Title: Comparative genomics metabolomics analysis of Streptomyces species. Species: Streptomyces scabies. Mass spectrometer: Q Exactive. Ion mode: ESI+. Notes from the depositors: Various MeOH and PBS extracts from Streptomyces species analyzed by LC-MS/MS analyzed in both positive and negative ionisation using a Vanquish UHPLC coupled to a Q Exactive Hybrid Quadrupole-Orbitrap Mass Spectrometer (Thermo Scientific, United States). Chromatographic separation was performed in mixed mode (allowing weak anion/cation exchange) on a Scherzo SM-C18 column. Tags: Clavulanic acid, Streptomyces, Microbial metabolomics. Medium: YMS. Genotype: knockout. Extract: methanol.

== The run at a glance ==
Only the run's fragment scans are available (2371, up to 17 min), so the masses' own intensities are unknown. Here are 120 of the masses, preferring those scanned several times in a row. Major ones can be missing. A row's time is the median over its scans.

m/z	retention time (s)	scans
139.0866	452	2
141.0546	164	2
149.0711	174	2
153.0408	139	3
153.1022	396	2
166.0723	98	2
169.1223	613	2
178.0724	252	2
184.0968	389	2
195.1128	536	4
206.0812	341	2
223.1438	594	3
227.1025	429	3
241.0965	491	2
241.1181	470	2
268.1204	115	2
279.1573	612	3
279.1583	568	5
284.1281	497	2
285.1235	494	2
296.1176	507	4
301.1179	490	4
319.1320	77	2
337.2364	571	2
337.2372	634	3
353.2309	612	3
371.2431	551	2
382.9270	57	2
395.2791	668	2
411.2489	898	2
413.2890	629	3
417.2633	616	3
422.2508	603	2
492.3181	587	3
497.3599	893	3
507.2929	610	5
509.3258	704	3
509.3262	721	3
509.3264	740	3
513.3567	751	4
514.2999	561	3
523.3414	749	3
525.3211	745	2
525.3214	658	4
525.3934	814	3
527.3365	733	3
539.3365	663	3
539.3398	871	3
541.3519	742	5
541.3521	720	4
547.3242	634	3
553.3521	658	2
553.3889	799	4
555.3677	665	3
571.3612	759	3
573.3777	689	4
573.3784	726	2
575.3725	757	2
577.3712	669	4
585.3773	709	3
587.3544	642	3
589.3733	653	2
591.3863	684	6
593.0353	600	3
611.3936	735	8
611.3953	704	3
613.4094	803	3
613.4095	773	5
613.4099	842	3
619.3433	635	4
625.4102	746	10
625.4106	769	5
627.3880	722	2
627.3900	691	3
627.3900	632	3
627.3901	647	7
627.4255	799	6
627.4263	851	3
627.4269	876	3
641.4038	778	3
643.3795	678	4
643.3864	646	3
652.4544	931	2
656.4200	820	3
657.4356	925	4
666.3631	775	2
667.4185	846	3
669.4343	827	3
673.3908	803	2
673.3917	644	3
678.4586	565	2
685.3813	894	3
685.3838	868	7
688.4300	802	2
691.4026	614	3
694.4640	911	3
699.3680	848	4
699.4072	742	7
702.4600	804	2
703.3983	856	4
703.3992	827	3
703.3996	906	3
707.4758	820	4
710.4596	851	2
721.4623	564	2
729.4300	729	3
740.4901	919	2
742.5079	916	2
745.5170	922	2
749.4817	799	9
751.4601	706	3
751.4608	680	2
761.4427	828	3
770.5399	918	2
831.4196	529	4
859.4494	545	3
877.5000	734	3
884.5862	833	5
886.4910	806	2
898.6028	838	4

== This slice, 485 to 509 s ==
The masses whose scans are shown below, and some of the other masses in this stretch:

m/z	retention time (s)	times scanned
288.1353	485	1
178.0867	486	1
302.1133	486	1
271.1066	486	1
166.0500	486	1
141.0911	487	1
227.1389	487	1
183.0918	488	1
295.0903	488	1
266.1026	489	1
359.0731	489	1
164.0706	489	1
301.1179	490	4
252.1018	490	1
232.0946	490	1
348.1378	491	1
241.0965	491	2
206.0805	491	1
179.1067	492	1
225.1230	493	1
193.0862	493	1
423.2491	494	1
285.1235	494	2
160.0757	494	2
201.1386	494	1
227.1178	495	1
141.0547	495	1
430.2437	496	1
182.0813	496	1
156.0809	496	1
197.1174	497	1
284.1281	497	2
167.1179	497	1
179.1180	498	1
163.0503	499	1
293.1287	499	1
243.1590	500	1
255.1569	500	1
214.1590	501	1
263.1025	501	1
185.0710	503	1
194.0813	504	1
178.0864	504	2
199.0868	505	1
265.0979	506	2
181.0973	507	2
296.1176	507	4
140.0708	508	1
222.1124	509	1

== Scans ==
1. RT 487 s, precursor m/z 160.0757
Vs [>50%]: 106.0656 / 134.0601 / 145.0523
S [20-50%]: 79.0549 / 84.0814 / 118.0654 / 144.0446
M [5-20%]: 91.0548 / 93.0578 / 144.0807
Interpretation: Ion formula C10H10NO+; adduct and structure open.
Annotated peaks:
79.0549 C6H7+ (C4H3NO lost)
91.0548 C7H7+ (C3H3NO lost)
93.0578 C6H7N+•
106.0656 C7H8N+ (C3H2O lost)
118.0654 C8H8N+ (C2H2O lost)
134.0601 C8H8NO+ (C2H2 lost)
144.0446 C9H6NO+ (CH4 lost)
145.0523 C9H7NO+•

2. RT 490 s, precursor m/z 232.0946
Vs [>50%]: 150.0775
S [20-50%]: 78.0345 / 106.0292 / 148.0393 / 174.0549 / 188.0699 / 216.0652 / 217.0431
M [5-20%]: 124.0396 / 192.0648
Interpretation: Ion formula C11H15NNaO3+; adduct and structure open. This ion alone may not settle the call.

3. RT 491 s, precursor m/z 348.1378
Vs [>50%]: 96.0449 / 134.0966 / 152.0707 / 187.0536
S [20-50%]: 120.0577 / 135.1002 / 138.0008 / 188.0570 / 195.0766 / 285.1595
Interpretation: Formula candidates: C17H22N3O3S+, score 0.68. The first would be C17H21N3O3S as [M+H]+. Under C17H22N3O3S+: assigned ions: 285.1595 C17H21N2O2+, 195.0766 C9H11N2O3+, 152.0707 C8H10NO2+, 138.0008 C6H4NOS+, 134.0966 C9H12N+, 96.0449 C5H6NO+.

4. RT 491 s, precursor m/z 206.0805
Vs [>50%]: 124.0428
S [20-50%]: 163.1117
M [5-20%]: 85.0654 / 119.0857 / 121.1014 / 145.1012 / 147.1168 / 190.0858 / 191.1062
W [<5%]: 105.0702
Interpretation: Probably not a sample metabolite as such: calcium adduct ion, CaC6H15N4Na+.

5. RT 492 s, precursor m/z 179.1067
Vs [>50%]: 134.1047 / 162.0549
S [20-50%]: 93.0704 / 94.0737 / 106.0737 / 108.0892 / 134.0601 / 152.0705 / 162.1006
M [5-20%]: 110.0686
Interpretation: Small ions: 93.0704 C7H9+.

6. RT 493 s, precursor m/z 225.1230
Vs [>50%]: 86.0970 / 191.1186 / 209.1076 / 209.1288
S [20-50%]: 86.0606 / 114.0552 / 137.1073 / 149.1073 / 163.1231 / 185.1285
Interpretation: Likely formula C11H16N2O3 ([M+H]+, ion C11H17N2O3+). A better scan would help confirm this.
Annotated peaks:
86.0606 C4H8NO+ (C7H9NO2 lost)
86.0970 C5H12N+ (C6H5NO3 lost)
114.0552 C5H8NO2+ (C6H9NO lost)
137.1073 C8H13N2+ (C3H4O3 lost)
149.1073 C9H13N2+ (C2H4O3 lost)
163.1231 C10H15N2+ (CH2O3 lost)

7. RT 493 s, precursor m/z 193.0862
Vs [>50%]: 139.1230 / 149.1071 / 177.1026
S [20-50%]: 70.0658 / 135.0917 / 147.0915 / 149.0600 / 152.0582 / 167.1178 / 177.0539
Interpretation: Small ions: 147.0915 C9H11N2+, 135.0917 C8H11N2+.

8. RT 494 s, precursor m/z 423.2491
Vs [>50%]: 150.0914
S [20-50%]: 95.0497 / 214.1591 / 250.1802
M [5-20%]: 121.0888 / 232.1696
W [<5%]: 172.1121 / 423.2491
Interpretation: Tentative composition C22H35N2O6+.
Annotated peaks:
95.0497 C6H7O+
121.0888 C8H11N+•
150.0914 C9H12NO+
214.1591 C15H20N+
232.1696 C15H22NO+ (C7H13NO5 lost)
250.1802 C15H24NO2+ (C7H11NO4 lost)
423.2491 C22H35N2O6+ (precursor)

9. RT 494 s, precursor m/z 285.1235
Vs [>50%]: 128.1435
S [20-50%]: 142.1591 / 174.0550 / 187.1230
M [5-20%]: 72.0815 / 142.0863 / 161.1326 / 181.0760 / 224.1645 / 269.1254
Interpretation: Tentative composition C16H17N2O3+. A better scan would help confirm this. Much of the strong signal is not assigned to this ion.

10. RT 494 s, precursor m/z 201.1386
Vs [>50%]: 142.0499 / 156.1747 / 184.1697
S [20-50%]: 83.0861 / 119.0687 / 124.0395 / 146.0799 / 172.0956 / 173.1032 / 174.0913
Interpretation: Small ions: 83.0861 C6H11+.

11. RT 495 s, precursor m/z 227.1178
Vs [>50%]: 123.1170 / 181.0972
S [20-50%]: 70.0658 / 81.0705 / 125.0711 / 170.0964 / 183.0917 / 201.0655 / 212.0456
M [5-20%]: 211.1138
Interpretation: Tentative composition C14H15N2O+. A better scan would help confirm this.

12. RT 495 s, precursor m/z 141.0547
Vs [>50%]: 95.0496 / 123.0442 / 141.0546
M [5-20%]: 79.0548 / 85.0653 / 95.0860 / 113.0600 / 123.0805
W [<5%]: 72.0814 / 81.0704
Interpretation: Likely formula C7H8O3 ([M+H]+, ion C7H9O3+).
Annotated peaks:
79.0548 C6H7+ (CH2O3 lost)
85.0653 C5H9O+ (C2O2 lost)
95.0496 C6H7O+ (CH2O2 lost)
113.0600 C6H9O2+ (CO lost)
123.0442 C7H7O2+ (H2O lost)
141.0546 C7H9O3+ (precursor)

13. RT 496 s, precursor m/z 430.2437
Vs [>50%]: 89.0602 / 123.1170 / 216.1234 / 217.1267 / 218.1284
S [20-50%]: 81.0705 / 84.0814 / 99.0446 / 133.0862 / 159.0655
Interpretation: Tentative composition C21H36NO8+. A better scan would help confirm this.
Annotated peaks:
81.0705 C6H9+
84.0814 C5H10N+
89.0602 C4H9O2+
99.0446 C5H7O2+
123.1170 C9H15+
133.0862 C6H13O3+
159.0655 C7H11O4+
216.1234 C10H18NO4+

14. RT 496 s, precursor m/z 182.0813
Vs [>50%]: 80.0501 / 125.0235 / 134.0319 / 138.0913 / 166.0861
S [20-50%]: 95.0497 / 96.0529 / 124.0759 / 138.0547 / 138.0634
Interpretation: Likely formula C9H11NO3 ([M+H]+, ion C9H12NO3+).
Annotated peaks:
80.0501 C5H6N+ (C4H6O3 lost)
95.0497 C6H7O+ (C3H5NO2 lost)
124.0759 C7H10NO+ (C2H2O2 lost)
125.0235 C6H5O3+ (C3H7N lost)
138.0547 C7H8NO2+ (C2H4O lost)
138.0913 C8H12NO+ (CO2 lost)

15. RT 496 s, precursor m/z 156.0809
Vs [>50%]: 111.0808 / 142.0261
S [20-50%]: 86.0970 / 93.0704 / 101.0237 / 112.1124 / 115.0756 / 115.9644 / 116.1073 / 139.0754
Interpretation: Not annotated.

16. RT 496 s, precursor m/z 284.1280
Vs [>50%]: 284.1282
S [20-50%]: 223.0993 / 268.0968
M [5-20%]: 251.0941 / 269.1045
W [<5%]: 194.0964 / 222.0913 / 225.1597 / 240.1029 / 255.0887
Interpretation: Likely formula C17H17NO3 ([M+H]+, ion C17H18NO3+).
Annotated peaks:
194.0964 C14H12N+ (C3H6O3 lost)
222.0913 C15H12NO+ (C2H6O2 lost)
223.0993 C15H13NO+•
240.1029 C15H14NO2+ (C2H4O lost)
251.0941 C16H13NO2+•
268.0968 C16H14NO3+ (CH4 lost)
269.1045 C16H15NO3+•
284.1282 C17H18NO3+ (precursor)

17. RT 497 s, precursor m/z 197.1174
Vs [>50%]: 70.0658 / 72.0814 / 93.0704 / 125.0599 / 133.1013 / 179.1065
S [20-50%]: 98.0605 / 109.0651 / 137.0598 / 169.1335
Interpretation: Mass differences fit H2O to 179.1065, CH2O2 + H2O to 133.1013. Small ions: 133.1013 C10H13+, 125.0599 C7H9O2+, 109.0651 C7H9O+, 93.0704 C7H9+.

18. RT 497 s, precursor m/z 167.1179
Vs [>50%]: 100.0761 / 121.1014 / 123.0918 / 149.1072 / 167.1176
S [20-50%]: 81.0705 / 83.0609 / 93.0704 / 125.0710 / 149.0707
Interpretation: Ion formula C9H15N2O+; adduct and structure open.
Annotated peaks:
81.0705 C6H9+ (C3H6N2O lost)
83.0609 C4H7N2+ (C5H8O lost)
93.0704 C7H9+ (C2H6N2O lost)
100.0761 C5H10NO+ (C4H5N lost)
123.0918 C7H11N2+ (C2H4O lost)
125.0710 C6H9N2O+ (C3H6 lost)
149.1072 C9H13N2+ (H2O lost)
167.1176 C9H15N2O+ (precursor)

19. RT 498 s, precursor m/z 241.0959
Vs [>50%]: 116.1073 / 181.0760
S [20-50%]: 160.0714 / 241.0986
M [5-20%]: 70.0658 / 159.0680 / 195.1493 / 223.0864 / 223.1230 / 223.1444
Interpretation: Mass differences fit H2O to 223.0864, C2H4O2 to 181.0760. Small ions: 116.1073 C6H14NO+.

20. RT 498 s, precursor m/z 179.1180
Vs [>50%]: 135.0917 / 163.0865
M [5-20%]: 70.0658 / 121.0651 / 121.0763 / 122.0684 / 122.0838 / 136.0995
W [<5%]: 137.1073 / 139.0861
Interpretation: Ion formula C10H15N2O+; adduct and structure open.
Annotated peaks:
70.0658 C4H8N+ (C6H7NO lost)
121.0651 C8H9O+ (C2H6N2 lost)
121.0763 C7H9N2+ (C3H6O lost)
122.0838 C7H10N2+•
135.0917 C8H11N2+ (C2H4O lost)
136.0995 C8H12N2+•
137.1073 C8H13N2+ (C2H2O lost)
163.0865 C9H11N2O+ (CH4 lost)

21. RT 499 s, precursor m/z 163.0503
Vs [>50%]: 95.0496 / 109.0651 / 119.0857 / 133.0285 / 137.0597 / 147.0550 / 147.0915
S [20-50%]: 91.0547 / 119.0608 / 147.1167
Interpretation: Likely formula C8H6N2O2 ([M+H]+, ion C8H7N2O2+). Much of the strong signal is not assigned to this ion.

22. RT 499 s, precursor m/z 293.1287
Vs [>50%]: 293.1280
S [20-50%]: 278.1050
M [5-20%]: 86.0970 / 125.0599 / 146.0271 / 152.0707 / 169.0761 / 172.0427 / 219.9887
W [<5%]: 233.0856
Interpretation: Tentative composition C18H17N2O2+.
Annotated peaks:
125.0599 C7H9O2+ (C11H8N2 lost)
152.0707 C8H10NO2+ (C10H7N lost)
169.0761 C11H9N2+ (C7H8O2 lost)
278.1050 C17H14N2O2+•
293.1280 C18H17N2O2+ (precursor)

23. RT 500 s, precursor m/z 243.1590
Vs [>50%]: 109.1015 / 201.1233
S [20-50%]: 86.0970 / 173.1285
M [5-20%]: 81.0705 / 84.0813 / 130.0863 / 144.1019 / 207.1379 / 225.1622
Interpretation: Mass differences fit 2 H2O to 207.1379. Small ions: 173.1285 C8H17N2O2+, 109.1015 C8H13+, 86.0970 C5H12N+, 84.0813 C5H10N+, 81.0705 C6H9+.

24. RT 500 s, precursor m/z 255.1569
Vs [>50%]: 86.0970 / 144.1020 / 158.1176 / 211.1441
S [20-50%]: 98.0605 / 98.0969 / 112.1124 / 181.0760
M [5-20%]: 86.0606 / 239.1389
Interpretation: Small ions: 112.1124 C7H14N+, 98.0969 C6H12N+, 86.0970 C5H12N+.

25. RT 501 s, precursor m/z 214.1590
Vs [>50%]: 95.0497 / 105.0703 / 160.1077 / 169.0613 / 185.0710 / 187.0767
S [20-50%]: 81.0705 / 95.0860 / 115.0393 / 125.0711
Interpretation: Tentative composition C15H20N+. Much of the strong signal is not assigned to this ion.

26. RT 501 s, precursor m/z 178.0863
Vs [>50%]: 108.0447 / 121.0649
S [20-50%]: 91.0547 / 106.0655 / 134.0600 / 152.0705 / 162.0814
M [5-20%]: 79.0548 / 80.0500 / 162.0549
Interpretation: Ion formula C10H12NO2+; adduct and structure open.
Annotated peaks:
79.0548 C6H7+ (C4H5NO2 lost)
80.0500 C5H6N+ (C5H6O2 lost)
91.0547 C7H7+ (C3H5NO2 lost)
106.0655 C7H8N+ (C3H4O2 lost)
108.0447 C6H6NO+ (C4H6O lost)
121.0649 C8H9O+ (C2H3NO lost)
134.0600 C8H8NO+ (C2H4O lost)
152.0705 C8H10NO2+ (C2H2 lost)
162.0549 C9H8NO2+ (CH4 lost)

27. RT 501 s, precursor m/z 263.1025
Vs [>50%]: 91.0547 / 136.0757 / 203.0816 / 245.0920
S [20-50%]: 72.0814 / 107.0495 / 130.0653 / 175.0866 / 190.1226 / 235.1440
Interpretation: Likely formula C13H14N2O4 ([M+H]+, ion C13H15N2O4+).
Annotated peaks:
72.0814 C4H10N+ (C9H5NO4 lost)
91.0547 C7H7+ (C6H8N2O4 lost)
107.0495 C7H7O+ (C6H8N2O3 lost)
130.0653 C9H8N+ (C4H7NO4 lost)
136.0757 C8H10NO+ (C5H5NO3 lost)
175.0866 C10H11N2O+ (C3H4O3 lost)
203.0816 C11H11N2O2+ (C2H4O2 lost)
245.0920 C13H13N2O3+ (H2O lost)
Possible structures for C13H14N2O4 [M+H]+ (probability):
O=C(O)CC1NC(=O)C(Cc2ccccc2)NC1=O (0.20)
something else (0.80)

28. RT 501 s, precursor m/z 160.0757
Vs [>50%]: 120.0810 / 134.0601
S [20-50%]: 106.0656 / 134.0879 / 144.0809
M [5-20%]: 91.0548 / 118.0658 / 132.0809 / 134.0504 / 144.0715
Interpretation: Ion formula C10H10NO+; adduct and structure open.
Annotated peaks:
91.0548 C7H7+ (C3H3NO lost)
106.0656 C7H8N+ (C3H2O lost)
118.0658 C8H8N+ (C2H2O lost)
132.0809 C9H10N+ (CO lost)
134.0601 C8H8NO+ (C2H2 lost)

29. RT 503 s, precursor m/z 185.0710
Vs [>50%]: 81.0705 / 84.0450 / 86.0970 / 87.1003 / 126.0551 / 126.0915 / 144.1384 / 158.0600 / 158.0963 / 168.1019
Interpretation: Tentative composition C11H9N2O+. Possibly formed in the source. Much of the strong signal is not assigned to this ion.

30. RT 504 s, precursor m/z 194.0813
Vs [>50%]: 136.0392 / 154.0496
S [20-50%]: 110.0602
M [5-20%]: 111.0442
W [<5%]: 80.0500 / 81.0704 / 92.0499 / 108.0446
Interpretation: Ion formula C10H12NO3+; adduct and structure open.
Annotated peaks:
92.0499 C6H6N+ (C4H6O3 lost)
110.0602 C6H8NO+ (C4H4O2 lost)
111.0442 C6H7O2+ (C4H5NO lost)
136.0392 C7H6NO2+ (C3H6O lost)
154.0496 C7H8NO3+ (C3H4 lost)

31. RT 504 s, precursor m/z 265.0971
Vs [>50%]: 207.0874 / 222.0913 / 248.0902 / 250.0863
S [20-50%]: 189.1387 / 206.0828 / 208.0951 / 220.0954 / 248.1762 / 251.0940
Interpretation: Ion formula C16H13N2O2+; adduct and structure open. A better scan would help confirm this. Much of the strong signal is not assigned to this ion.

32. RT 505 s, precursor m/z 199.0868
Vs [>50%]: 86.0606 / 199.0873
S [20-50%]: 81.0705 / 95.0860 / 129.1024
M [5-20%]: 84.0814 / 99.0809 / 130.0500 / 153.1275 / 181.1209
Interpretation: Tentative composition C12H11N2O+.

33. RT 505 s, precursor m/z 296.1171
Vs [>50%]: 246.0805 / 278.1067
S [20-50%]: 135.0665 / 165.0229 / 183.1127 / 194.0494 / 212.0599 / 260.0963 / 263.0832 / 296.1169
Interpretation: Tentative composition C12H18N5O2S+.
Annotated peaks:
135.0665 C6H7N4+ (C6H11NO2S lost)
165.0229 C6H5N4S+ (C6H13NO2 lost)
183.1127 C9H15N2O2+ (C3H3N3S lost)
194.0494 C7H8N5S+ (C5H10O2 lost)
212.0599 C7H10N5OS+ (C5H8O lost)
246.0805 C11H12N5S+
260.0963 C12H14N5S+ (2 H2O lost)
263.0832 C11H13N5OS+•
278.1067 C12H16N5OS+ (H2O lost)
296.1169 C12H18N5O2S+ (precursor)

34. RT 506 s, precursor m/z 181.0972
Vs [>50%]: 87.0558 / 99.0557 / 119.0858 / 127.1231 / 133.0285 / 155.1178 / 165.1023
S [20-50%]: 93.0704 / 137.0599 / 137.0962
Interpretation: Tentative composition C9H13N2O2+.

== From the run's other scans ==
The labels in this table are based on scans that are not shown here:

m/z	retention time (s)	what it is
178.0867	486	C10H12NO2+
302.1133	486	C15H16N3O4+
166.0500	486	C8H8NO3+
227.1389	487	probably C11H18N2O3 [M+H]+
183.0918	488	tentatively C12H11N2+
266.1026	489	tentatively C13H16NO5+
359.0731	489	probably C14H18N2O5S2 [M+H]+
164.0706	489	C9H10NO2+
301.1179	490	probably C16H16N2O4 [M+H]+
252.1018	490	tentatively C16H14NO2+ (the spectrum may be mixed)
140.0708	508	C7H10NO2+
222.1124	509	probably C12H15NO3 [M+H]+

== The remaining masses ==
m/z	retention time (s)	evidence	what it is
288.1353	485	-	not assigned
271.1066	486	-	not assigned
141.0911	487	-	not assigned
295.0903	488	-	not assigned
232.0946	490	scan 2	probably C11H15NNaO3+
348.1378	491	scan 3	not assigned
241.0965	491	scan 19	not assigned
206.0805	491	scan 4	probably a calcium adduct ion
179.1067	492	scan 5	not assigned
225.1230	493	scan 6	probably C11H16N2O3 [M+H]+
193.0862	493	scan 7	not assigned
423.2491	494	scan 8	tentatively C22H35N2O6+
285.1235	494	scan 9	tentatively C16H17N2O3+ (the spectrum may be mixed)
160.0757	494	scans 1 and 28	C10H10NO+
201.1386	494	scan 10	not assigned
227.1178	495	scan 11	tentatively C14H15N2O+
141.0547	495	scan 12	probably C7H8O3 [M+H]+
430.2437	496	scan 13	tentatively C21H36NO8+
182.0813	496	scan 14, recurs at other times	probably C9H11NO3 [M+H]+ (perhaps background, or a peak's tail)
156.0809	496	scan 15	not assigned
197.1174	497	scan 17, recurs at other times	not assigned (perhaps background, or a peak's tail)
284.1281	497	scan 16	probably C17H17NO3 [M+H]+
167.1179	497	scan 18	C9H15N2O+
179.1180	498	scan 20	C10H15N2O+
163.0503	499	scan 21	probably C8H6N2O2 [M+H]+ (the spectrum may be mixed)
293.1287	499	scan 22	tentatively C18H17N2O2+
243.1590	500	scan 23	not assigned
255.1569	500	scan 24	not assigned
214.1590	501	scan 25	tentatively C15H20N+ (the spectrum may be mixed)
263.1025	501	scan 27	probably C13H14N2O4 [M+H]+
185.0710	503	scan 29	tentatively C11H9N2O+ (the spectrum may be mixed)
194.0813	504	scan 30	C10H12NO3+
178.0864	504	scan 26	C10H12NO2+
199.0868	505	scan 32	tentatively C12H11N2O+
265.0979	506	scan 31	probably C16H13N2O2+ (the spectrum may be mixed)
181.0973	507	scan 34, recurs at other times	tentatively C9H13N2O2+ (perhaps background, or a peak's tail)
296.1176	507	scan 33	tentatively C12H18N5O2S+